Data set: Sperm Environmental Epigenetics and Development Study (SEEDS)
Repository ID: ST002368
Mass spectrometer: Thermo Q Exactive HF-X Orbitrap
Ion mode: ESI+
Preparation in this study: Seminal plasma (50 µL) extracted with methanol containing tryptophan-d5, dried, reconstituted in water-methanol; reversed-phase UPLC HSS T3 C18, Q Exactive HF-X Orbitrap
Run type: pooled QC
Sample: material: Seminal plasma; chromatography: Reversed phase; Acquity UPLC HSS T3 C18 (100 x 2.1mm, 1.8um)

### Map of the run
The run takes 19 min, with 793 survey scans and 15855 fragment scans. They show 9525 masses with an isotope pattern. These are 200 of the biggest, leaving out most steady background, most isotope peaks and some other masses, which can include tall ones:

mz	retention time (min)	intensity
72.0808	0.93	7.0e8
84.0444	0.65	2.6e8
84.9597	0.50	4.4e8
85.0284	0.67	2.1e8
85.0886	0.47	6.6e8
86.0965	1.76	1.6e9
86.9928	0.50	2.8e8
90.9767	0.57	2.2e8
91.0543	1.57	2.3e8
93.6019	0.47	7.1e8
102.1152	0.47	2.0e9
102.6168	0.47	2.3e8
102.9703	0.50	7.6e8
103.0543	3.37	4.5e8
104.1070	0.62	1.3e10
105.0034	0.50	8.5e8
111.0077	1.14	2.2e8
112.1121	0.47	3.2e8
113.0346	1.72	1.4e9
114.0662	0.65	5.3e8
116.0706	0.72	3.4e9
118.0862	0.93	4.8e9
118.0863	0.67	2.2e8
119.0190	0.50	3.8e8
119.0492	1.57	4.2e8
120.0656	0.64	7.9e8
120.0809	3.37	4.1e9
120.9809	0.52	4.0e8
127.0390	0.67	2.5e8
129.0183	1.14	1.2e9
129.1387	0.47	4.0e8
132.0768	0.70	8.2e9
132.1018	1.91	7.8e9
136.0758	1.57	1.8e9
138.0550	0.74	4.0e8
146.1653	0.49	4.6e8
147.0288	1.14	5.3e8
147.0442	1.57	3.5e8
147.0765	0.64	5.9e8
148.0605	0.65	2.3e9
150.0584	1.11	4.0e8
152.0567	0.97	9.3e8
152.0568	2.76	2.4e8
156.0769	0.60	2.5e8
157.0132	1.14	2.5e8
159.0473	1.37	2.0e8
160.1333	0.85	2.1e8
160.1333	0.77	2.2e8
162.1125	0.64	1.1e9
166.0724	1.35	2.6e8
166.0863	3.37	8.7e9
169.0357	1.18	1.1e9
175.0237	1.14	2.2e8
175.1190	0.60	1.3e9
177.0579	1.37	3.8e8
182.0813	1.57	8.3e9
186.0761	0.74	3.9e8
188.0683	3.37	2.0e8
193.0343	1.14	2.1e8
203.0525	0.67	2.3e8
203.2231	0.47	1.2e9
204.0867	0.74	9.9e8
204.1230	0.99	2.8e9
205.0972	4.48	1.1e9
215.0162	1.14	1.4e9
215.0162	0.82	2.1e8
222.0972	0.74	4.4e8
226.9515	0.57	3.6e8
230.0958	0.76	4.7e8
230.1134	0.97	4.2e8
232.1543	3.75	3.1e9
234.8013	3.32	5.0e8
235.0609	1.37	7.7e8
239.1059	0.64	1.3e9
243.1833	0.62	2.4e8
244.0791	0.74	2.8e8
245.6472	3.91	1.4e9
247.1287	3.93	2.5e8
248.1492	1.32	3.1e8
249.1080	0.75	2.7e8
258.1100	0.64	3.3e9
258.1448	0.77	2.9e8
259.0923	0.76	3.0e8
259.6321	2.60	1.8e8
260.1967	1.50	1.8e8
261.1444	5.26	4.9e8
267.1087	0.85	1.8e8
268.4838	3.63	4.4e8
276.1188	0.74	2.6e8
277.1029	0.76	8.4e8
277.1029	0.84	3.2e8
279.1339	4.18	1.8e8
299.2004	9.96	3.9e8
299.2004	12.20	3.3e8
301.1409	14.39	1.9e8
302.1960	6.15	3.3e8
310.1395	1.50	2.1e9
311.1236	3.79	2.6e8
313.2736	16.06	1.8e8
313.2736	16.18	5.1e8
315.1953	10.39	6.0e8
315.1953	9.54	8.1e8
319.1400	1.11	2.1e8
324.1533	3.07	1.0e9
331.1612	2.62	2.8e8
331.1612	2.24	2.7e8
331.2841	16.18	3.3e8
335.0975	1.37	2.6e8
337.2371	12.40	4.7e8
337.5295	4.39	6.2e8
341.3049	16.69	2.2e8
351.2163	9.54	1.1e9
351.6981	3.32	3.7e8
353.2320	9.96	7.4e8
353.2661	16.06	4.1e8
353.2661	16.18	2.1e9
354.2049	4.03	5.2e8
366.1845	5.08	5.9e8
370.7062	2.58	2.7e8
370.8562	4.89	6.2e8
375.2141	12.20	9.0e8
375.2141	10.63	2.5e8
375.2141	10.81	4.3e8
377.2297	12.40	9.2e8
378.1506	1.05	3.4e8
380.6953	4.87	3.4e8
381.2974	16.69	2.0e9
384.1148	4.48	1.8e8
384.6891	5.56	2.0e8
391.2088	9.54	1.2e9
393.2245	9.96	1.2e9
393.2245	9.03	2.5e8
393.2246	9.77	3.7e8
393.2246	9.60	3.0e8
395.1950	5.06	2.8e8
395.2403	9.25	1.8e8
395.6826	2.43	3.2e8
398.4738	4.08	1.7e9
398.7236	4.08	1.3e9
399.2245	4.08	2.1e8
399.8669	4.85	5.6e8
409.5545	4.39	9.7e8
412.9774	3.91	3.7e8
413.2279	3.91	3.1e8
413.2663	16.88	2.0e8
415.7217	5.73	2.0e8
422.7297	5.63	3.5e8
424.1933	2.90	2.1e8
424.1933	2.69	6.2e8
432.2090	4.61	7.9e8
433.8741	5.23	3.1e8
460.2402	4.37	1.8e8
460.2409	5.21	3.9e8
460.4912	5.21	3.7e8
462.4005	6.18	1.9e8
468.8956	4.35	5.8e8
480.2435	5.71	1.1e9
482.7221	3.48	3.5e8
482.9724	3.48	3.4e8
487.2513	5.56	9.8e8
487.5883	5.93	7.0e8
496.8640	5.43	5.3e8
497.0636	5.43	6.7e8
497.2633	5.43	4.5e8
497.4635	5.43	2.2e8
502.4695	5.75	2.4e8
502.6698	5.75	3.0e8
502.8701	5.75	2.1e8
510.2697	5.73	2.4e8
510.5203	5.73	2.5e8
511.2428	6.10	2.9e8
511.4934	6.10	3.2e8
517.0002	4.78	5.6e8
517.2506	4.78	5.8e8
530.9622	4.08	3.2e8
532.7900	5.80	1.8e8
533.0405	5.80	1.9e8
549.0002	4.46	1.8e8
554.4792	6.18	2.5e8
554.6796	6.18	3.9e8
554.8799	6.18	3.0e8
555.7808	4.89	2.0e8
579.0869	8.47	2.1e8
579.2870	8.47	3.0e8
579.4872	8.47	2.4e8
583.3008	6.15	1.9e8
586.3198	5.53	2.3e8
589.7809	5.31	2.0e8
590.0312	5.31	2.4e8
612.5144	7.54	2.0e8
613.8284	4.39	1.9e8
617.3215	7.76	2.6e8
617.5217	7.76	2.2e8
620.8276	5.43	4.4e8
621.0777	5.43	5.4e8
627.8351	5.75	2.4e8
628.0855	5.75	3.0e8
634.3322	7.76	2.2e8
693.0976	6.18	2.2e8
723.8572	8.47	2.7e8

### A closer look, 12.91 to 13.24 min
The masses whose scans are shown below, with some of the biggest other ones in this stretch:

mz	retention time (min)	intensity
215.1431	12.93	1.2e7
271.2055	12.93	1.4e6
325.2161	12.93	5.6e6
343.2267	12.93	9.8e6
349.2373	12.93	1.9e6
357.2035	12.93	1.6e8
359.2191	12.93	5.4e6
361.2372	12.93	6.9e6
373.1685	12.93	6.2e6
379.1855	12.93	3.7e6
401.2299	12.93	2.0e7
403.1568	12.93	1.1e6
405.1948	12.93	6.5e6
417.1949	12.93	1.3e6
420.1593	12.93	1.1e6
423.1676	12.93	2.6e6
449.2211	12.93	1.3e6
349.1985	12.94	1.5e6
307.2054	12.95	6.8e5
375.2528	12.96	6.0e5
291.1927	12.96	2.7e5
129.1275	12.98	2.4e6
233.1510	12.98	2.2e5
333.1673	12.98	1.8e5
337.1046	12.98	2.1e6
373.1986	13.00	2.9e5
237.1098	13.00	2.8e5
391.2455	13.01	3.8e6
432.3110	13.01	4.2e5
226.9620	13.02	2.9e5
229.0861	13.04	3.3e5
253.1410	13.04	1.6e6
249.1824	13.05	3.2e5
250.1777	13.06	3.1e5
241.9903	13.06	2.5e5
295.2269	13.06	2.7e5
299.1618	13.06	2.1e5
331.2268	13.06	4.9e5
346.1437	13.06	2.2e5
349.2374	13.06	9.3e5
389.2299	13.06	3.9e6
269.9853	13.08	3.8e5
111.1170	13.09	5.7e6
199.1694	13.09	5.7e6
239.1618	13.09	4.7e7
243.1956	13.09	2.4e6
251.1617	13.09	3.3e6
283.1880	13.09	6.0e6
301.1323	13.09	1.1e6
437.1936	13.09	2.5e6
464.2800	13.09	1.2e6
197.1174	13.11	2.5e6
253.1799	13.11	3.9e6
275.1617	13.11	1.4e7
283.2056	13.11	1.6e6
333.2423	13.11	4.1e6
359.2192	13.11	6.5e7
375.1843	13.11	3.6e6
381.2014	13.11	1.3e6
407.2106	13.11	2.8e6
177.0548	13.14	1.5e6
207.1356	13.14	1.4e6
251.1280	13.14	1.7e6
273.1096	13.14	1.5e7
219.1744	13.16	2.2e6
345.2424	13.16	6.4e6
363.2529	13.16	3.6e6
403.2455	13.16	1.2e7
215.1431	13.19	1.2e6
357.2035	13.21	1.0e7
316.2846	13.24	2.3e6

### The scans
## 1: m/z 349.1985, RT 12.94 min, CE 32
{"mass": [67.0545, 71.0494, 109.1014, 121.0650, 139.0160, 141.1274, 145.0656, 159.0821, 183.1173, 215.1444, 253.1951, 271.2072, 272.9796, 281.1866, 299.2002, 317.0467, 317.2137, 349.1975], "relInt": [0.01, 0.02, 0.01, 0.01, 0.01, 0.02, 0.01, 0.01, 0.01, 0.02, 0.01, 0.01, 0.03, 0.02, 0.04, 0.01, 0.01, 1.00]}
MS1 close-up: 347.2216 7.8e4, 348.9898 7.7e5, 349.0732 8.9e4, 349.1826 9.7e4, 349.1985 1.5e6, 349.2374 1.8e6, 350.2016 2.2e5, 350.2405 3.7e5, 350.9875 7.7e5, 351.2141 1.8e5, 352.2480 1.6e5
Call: Low-mass fragments fit 141.1274 C9H17O+, 121.0650 C8H9O+, 109.1014 C8H13+, 71.0494 C4H7O+, 67.0545 C5H7+. No confident formula. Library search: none. The spectrum may be mixed.

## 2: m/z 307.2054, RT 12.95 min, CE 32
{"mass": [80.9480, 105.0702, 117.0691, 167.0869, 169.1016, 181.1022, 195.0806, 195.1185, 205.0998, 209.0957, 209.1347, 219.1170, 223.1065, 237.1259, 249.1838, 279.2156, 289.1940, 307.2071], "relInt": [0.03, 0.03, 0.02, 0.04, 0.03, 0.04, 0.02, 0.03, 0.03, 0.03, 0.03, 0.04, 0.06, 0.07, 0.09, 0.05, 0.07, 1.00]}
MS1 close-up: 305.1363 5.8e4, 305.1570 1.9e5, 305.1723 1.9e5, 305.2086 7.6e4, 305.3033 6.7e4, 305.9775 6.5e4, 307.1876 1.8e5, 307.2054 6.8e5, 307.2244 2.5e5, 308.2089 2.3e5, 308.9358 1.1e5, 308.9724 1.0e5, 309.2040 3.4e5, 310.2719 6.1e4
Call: Composition C22H27O+; not identified further. Another ion of the same compound would help confirm this.

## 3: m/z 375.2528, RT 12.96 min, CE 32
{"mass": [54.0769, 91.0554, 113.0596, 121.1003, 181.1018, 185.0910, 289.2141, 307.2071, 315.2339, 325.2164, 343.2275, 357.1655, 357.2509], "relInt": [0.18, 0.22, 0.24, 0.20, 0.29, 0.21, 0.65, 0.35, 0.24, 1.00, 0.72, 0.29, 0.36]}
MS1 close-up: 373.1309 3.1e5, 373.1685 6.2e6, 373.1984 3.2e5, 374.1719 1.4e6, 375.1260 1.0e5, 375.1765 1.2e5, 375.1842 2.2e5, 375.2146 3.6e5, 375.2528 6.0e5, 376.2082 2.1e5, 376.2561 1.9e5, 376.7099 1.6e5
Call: Ion formula probably C23H35O4+. The spectrum may be mixed.

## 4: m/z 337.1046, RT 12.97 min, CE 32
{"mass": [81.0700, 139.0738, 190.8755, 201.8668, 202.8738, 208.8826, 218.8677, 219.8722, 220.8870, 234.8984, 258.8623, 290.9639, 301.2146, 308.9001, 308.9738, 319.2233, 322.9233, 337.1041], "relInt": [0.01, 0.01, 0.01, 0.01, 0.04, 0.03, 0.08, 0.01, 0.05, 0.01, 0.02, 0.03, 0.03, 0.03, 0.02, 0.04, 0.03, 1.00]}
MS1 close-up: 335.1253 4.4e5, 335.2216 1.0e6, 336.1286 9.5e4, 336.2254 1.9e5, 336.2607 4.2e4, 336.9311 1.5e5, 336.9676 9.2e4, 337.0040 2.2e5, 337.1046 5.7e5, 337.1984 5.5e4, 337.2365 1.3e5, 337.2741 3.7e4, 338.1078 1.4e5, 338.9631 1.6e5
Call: Composition C18H18NaO5+; not identified further. Another ion of the same compound would help confirm this. The spectrum may be mixed.

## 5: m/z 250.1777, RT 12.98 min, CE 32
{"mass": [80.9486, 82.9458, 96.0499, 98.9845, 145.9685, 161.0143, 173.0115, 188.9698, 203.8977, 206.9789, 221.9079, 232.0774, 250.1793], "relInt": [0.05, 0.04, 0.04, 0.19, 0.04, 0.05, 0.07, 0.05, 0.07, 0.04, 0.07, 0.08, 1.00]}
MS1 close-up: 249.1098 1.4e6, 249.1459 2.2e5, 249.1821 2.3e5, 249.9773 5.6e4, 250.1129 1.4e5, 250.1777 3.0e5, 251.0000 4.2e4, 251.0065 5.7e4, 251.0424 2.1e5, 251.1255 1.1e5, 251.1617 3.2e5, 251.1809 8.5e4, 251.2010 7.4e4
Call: Composition C13H25NNaO2+; not identified further. Another ion of the same compound would help confirm this.

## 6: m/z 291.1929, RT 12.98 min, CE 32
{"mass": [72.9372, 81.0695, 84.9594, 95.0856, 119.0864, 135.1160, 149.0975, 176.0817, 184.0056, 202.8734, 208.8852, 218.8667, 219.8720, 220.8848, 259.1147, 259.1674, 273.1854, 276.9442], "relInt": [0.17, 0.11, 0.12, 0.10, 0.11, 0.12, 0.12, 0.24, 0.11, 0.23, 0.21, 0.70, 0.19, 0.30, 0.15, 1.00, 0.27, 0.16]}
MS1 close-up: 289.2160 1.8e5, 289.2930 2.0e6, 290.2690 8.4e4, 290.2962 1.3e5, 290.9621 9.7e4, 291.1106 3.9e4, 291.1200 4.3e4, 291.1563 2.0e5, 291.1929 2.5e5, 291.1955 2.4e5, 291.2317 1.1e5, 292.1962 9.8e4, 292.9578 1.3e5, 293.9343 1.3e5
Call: Reads as inorganic or metal-containing ion. This scan alone may not settle the call. The spectrum may be mixed.

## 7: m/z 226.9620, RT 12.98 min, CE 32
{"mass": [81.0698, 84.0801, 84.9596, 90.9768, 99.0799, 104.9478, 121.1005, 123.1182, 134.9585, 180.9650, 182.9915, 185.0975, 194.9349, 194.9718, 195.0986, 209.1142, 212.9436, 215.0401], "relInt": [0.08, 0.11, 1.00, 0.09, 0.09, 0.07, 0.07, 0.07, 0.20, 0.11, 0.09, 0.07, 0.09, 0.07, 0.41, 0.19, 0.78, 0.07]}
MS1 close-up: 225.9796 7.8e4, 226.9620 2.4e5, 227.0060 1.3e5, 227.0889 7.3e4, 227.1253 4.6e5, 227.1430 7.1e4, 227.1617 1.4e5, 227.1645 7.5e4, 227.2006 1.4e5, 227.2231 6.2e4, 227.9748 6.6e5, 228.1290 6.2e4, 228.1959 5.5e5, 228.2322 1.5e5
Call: No confident formula. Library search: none. The spectrum may be mixed.

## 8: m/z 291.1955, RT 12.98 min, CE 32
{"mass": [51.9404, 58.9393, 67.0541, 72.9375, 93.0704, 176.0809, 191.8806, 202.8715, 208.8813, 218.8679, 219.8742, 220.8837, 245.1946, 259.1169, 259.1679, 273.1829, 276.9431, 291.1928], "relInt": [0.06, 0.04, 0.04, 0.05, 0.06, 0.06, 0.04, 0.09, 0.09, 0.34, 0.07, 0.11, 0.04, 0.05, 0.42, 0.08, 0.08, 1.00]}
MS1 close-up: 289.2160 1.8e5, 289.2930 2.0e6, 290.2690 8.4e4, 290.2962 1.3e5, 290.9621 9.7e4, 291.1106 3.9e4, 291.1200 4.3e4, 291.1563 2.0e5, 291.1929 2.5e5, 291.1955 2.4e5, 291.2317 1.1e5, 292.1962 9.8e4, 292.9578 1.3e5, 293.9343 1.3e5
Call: Low-mass fragments fit 93.0704 C7H9+, 67.0541 C5H7+. No confident formula. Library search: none. The spectrum may be mixed.

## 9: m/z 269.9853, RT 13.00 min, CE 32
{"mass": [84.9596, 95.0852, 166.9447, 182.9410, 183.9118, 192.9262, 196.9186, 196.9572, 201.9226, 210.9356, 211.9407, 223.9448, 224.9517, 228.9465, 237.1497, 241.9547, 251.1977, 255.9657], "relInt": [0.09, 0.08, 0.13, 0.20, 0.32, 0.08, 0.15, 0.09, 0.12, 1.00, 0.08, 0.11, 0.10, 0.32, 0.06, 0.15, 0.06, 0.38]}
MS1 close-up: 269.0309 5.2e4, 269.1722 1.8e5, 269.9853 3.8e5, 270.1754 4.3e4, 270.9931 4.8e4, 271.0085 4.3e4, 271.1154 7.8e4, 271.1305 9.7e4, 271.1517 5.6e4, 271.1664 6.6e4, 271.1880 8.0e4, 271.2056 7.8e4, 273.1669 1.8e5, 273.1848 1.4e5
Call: Reads as inorganic or metal-containing ion.

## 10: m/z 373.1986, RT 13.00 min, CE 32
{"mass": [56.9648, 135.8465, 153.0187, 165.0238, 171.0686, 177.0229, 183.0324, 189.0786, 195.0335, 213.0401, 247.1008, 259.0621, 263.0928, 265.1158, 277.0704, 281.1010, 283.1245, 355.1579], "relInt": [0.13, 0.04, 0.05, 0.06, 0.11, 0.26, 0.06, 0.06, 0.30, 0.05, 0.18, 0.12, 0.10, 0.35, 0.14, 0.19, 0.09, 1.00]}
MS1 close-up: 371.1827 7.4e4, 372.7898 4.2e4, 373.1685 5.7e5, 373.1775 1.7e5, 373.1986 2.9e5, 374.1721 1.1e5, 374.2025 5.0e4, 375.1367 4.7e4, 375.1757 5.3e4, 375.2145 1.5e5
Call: Ion formula probably C20H30NaO5+. Another ion of the same compound would help confirm this. The spectrum may be mixed.

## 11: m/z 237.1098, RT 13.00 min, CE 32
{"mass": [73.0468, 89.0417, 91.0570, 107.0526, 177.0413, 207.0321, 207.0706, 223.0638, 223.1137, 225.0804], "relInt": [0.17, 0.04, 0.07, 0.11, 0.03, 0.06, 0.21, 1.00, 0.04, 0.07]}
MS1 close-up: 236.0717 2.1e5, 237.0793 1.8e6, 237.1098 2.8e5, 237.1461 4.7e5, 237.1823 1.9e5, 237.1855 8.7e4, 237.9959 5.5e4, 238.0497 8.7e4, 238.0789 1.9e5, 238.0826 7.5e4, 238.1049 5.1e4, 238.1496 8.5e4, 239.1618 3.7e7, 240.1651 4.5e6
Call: Reads as siloxane background ion. The spectrum may be mixed.

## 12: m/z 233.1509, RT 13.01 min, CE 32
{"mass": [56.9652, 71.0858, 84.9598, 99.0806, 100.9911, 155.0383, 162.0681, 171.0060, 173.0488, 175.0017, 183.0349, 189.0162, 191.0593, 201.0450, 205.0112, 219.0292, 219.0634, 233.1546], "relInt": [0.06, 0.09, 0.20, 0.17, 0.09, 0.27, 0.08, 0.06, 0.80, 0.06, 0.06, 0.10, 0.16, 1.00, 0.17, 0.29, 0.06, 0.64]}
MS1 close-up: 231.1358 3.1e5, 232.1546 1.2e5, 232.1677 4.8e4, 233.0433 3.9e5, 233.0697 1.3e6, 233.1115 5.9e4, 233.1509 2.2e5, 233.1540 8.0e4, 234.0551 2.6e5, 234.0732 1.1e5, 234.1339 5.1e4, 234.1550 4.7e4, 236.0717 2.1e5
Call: Low-mass fragments fit 99.0806 C6H11O+, 71.0858 C5H11+. No confident formula. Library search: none. The spectrum may be mixed.

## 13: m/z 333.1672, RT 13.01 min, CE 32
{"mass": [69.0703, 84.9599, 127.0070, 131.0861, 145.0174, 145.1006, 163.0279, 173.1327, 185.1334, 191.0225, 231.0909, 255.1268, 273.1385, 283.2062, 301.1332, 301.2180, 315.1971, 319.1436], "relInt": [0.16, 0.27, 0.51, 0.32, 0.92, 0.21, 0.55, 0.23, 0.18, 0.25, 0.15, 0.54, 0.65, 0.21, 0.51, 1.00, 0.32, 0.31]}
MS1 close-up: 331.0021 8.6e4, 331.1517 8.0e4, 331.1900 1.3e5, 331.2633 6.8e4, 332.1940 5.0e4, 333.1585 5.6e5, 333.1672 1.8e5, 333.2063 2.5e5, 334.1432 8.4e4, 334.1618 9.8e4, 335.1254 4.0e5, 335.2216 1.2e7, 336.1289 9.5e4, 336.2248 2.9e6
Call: Low-mass fragments fit 173.1327 C13H17+, 131.0861 C10H11+, 69.0703 C5H9+. No confident formula. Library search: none. The spectrum may be mixed.

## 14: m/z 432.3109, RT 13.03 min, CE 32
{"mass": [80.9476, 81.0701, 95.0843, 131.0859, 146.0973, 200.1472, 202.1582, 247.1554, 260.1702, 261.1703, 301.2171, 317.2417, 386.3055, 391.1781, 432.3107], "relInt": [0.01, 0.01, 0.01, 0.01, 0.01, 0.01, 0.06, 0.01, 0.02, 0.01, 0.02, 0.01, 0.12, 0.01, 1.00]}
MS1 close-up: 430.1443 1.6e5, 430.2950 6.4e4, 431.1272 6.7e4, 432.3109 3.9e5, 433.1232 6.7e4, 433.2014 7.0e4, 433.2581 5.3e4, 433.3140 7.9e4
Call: Ion C26H42NO4+, likely [M+H]+ of C26H41NO4; structure open.
Assigned peaks:
  m/z 81.0701 C6H9+
  m/z 131.0859 C10H11+
  m/z 146.0973 C10H12N+
  m/z 202.1582 C14H20N+
  m/z 301.2171 C20H29O2+ (loss of C6H13NO2)
  m/z 386.3055 C25H40NO2+ (loss of CH2O2)
  m/z 432.3107 C26H42NO4+ (precursor)

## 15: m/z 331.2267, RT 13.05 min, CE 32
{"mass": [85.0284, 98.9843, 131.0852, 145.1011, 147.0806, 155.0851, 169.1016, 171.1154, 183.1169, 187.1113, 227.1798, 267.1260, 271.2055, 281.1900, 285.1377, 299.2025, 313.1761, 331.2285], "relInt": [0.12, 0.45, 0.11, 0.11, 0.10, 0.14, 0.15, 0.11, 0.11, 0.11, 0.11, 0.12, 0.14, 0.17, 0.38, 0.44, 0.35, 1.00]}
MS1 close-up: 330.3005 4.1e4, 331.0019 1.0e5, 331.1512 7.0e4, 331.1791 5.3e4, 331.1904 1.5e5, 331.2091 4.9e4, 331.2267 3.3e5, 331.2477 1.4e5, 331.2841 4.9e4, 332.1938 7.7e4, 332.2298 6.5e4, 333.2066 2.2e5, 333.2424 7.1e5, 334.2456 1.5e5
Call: Composition C21H31O3+; not identified further. The spectrum may be mixed.

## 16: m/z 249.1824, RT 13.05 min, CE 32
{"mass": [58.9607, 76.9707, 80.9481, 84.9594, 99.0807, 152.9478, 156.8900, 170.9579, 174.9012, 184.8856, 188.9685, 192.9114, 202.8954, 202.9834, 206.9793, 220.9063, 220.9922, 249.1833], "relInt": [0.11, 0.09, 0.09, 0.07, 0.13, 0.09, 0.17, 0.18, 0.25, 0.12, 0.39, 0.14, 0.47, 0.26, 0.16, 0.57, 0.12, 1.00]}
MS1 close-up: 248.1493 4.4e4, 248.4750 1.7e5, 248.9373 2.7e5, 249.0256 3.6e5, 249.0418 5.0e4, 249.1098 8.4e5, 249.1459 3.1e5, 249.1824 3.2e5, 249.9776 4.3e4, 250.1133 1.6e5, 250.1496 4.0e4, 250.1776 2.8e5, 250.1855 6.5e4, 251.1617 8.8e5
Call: Reads as inorganic or metal-containing ion. The spectrum may be mixed.

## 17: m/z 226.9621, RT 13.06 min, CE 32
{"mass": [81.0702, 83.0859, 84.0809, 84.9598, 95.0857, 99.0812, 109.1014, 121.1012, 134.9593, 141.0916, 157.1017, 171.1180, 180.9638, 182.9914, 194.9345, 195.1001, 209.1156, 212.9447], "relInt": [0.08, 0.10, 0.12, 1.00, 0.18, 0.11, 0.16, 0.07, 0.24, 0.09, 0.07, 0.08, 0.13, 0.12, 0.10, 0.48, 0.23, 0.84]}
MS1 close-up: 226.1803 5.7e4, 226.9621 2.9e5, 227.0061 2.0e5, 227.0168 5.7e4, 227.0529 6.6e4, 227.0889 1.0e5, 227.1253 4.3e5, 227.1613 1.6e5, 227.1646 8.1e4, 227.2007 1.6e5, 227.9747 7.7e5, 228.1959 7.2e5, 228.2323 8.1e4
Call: No confident formula. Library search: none. The spectrum may be mixed.

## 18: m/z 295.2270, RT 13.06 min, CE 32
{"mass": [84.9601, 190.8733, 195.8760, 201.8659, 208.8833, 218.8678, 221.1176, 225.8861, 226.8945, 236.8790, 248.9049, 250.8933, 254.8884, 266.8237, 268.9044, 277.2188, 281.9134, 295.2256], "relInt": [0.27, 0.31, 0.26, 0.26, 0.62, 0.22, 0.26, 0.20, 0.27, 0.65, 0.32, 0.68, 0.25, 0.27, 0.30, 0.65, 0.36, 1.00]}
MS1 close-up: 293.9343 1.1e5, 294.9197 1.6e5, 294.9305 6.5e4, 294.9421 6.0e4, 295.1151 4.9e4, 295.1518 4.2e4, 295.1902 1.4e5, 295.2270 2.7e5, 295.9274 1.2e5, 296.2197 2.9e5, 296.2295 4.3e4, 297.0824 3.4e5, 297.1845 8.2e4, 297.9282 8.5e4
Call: Ion formula probably C18H31O3+. Some main peaks are unassigned, so the spectrum may be mixed. The spectrum may be mixed.

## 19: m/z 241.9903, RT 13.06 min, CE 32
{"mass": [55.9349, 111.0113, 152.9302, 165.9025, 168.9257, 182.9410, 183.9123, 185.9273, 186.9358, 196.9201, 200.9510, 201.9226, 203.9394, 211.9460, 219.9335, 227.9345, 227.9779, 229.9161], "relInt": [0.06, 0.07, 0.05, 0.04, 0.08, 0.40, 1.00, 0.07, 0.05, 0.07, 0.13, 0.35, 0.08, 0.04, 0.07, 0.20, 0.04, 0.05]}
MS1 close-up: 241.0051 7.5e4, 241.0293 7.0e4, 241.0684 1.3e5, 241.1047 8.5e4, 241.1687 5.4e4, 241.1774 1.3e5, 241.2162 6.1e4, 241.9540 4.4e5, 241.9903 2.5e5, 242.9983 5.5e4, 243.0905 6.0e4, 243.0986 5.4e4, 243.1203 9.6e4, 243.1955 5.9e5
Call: Reads as inorganic or metal-containing ion. The spectrum may be mixed.

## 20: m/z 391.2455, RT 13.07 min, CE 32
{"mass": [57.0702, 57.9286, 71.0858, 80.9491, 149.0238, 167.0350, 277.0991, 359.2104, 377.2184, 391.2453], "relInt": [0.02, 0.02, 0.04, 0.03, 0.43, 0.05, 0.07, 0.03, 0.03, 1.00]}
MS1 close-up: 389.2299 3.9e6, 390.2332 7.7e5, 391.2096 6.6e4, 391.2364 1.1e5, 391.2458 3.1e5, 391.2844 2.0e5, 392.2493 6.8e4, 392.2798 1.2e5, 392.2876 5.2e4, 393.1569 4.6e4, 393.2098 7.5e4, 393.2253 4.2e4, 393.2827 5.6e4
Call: Ion C21H36NaO5+, likely [M+Na]+ of C21H36O5; structure open. Likely class: Fatty Acyls. This scan alone may not settle the call. The spectrum may be mixed.
Chance of each structure for C21H36O5 [M+Na]+:
  0.10 CCCCC(O)CC=CC1C(O)CC(=O)C1CCCCCCC(=O)OC
  0.08 Carboprost, CCCCCC(C)(O)C=CC1C(O)CC(O)C1CC=CCCCC(=O)O
  0.04 CCCC(C)(O)CC=CC1C(O)CC(=O)C1CCCCCCC(=O)OC
  0.03 CCCCC(C)(O)CC=CC1C(O)CC(=O)C1CCCCCC(=O)OC
  0.03 CCCCCC(O)C=CC1C(O)CC(=O)C1CCCCCCC(=O)OC
  0.72 something else
Assigned peaks:
  m/z 57.0702 C4H9+
  m/z 71.0858 C5H11+
  m/z 149.0238 C8H5O3+
  m/z 167.0350 C8H7O4+
  m/z 391.2453 C21H36NaO5+ (precursor)

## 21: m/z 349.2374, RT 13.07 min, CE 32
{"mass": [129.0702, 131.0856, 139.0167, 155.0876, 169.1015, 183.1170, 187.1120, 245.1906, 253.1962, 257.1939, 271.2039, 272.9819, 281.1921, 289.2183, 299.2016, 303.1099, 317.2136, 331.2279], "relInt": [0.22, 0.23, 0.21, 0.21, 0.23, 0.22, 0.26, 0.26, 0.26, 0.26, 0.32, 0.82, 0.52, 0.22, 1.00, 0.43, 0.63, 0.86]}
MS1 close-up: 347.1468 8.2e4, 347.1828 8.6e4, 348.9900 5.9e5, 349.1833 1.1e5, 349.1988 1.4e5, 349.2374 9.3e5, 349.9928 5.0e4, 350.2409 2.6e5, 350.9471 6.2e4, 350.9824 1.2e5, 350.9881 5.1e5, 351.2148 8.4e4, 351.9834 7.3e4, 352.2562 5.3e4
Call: [M+H-H2O]+ of C21H34O5; a weak lead is Prostaglandin E2 methyl ester, CCCCCC(O)C=CC1C(O)CC(=O)C1CC=CCCCC(=O)OC or something close to it.
Chance of each structure for C21H34O5 [M+H-H2O]+:
  0.34 Prostaglandin E2 methyl ester, CCCCCC(O)C=CC1C(O)CC(=O)C1CC=CCCCC(=O)OC
  0.04 CCCCCC(O)C=CC1C(O)CC2OC(=CCCCC(=O)OC)CC21
  0.62 something else
Assigned peaks:
  m/z 129.0702 C10H9+
  m/z 131.0856 C10H11+
  m/z 169.1015 C13H13+
  m/z 183.1170 C14H15+
  m/z 187.1120 C13H15O+ (loss of C8H18O3)
  m/z 245.1906 C17H25O+ (loss of C4H8O3)
  m/z 253.1962 C19H25+
  m/z 299.2016 C20H27O2+
  m/z 331.2279 C21H31O3+ (loss of H2O)

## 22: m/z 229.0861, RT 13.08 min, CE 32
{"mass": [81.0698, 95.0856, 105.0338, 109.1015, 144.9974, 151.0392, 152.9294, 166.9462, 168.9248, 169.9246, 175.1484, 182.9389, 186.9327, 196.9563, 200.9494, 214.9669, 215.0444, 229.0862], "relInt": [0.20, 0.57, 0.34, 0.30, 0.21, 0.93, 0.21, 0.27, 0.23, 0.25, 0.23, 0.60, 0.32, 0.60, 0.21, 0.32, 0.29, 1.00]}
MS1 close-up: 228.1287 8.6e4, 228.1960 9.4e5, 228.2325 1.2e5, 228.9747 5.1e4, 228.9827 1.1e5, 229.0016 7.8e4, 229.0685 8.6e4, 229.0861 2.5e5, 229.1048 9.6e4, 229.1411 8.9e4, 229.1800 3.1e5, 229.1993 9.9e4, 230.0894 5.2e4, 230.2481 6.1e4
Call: Neutral losses: C6H6 to 151.0392. Low-mass fragments fit 81.0698 C6H9+. No confident formula. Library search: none. The spectrum may be mixed.

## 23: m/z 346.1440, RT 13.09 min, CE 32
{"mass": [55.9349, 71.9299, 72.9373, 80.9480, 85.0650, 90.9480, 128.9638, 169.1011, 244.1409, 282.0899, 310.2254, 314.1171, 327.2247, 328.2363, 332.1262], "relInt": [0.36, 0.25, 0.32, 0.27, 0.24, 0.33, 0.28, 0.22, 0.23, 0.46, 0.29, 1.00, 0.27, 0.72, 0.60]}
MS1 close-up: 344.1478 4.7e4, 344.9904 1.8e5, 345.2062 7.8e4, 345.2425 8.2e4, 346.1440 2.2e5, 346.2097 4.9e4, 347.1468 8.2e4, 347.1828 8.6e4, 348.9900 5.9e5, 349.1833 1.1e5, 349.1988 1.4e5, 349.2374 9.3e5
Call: Neutral losses: CH4O to 314.1171. Low-mass fragments fit 169.1011 C13H13+, 85.0650 C5H9O+. No confident formula. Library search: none.

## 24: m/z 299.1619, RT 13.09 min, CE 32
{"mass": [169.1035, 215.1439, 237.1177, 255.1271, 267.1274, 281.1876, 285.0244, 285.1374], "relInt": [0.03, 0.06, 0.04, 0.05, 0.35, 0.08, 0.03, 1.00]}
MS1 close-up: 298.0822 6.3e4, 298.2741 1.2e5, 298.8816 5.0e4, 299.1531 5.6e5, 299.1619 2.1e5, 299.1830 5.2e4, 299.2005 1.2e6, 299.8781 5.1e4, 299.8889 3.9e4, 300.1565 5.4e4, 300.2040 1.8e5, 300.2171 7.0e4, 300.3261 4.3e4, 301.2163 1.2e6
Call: Ion formula probably C12H28O6P+. The call may need more than this one scan. Some main peaks are unassigned, so the spectrum may be mixed. The spectrum may be mixed.

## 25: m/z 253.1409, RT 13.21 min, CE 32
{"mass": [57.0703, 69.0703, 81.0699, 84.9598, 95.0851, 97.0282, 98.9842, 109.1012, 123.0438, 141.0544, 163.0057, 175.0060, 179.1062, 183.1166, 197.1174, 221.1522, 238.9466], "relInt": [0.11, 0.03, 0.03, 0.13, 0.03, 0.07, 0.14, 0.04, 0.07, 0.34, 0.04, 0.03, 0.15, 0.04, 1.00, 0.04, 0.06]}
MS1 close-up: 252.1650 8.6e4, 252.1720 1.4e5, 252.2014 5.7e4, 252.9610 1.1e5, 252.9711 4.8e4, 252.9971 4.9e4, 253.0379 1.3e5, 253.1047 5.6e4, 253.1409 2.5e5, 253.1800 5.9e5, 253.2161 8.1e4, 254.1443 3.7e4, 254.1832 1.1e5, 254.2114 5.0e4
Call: Ion formula probably C12H22NaO4+. Another ion of the same compound would help confirm this. The spectrum may be mixed.
Assigned peaks:
  m/z 57.0703 C4H9+ (loss of C8H13NaO4)
  m/z 97.0282 C5H5O2+
  m/z 109.1012 C8H13+ (loss of C4H9NaO4)
  m/z 123.0438 C7H7O2+
  m/z 141.0544 C7H9O3+
  m/z 179.1062 C11H15O2+
  m/z 197.1174 C11H17O3+

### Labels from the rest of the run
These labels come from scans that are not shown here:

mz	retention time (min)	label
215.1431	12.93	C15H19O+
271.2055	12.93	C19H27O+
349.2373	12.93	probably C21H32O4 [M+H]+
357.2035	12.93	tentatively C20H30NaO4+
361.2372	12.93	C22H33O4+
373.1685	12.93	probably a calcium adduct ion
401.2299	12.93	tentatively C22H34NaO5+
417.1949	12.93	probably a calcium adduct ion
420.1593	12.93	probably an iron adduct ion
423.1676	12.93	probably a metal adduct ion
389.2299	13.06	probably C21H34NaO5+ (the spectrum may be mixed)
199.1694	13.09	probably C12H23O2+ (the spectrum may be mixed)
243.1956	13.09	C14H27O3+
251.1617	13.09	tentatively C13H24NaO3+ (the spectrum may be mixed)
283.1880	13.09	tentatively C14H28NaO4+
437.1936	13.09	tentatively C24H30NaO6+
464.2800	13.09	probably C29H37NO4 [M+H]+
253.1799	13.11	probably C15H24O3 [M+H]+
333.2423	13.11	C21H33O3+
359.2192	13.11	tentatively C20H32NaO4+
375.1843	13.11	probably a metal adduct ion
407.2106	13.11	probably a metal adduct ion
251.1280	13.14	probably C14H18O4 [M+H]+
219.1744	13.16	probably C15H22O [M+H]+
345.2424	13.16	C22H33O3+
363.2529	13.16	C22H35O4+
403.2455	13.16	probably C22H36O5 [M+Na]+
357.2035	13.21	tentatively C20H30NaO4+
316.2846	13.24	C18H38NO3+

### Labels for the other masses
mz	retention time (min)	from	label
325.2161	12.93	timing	probably [M+H-2H2O]+ of the molecule that gives 361.2372 (C22H32O4)
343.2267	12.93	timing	probably [M+H-H2O]+ of the molecule that gives 361.2372 (C22H32O4)
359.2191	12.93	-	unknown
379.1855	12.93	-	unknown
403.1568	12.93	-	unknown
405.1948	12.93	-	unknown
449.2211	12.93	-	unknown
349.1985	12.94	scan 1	unknown
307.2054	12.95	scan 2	probably C22H27O+
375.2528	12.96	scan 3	tentatively C23H35O4+ (the spectrum may be mixed)
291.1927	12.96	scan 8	unknown
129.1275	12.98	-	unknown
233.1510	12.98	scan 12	unknown
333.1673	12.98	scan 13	unknown
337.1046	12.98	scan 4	probably C18H18NaO5+ (the spectrum may be mixed)
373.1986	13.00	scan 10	tentatively C20H30NaO5+ (the spectrum may be mixed)
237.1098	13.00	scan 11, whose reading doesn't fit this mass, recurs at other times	unknown (perhaps background, or a peak's tail)
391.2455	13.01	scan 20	probably C21H36O5 [M+Na]+ (the spectrum may be mixed)
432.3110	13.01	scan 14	probably C26H41NO4 [M+H]+
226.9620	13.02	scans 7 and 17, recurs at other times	unknown (perhaps background, or a peak's tail)
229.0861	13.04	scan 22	unknown
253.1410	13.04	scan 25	tentatively C12H22NaO4+ (the spectrum may be mixed)
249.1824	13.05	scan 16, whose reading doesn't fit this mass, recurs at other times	unknown (perhaps background, or a peak's tail)
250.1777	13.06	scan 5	probably C13H25NNaO2+
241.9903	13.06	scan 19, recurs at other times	probably an inorganic or metal-containing ion (perhaps background, or a peak's tail)
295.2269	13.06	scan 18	tentatively C18H31O3+ (the spectrum may be mixed)
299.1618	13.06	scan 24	tentatively C12H28O6P+ (the spectrum may be mixed)
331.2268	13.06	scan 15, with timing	probably [M+H-2H2O]+ of the molecule that gives 349.2374 (tentatively Prostaglandin E2 methyl ester or an isomer)
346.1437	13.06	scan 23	unknown
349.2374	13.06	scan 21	tentatively Prostaglandin E2 methyl ester or an isomer, C21H34O5 [M+H-H2O]+
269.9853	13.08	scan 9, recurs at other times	probably an inorganic or metal-containing ion (perhaps background, or a peak's tail)
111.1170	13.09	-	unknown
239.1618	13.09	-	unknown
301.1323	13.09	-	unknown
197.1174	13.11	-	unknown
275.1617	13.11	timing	probably [M+Na]+ of the molecule that gives 253.1799 (C15H24O3)
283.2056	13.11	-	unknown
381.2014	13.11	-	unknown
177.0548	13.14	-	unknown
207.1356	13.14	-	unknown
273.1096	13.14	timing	probably [M+Na]+ of the molecule that gives 251.1280 (C14H18O4)
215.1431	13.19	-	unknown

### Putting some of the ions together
- At 12.93 min, 3 masses probably come from one molecule, C22H32O4: 361.2372 [M+H]+, 343.2267 [M+H-H2O]+ and 325.2161 [M+H-2H2O]+.
- At 13.06 min, 2 masses probably come from one molecule, tentatively Prostaglandin E2 methyl ester or an isomer (C21H34O5): 349.2374 [M+H-H2O]+ and 331.2268 [M+H-2H2O]+.
- At 13.11 min, 2 masses probably come from one molecule, C15H24O3: 253.1799 [M+H]+ and 275.1617 [M+Na]+.
- At 13.14 min, 2 masses probably come from one molecule, C14H18O4: 251.1280 [M+H]+ and 273.1096 [M+Na]+.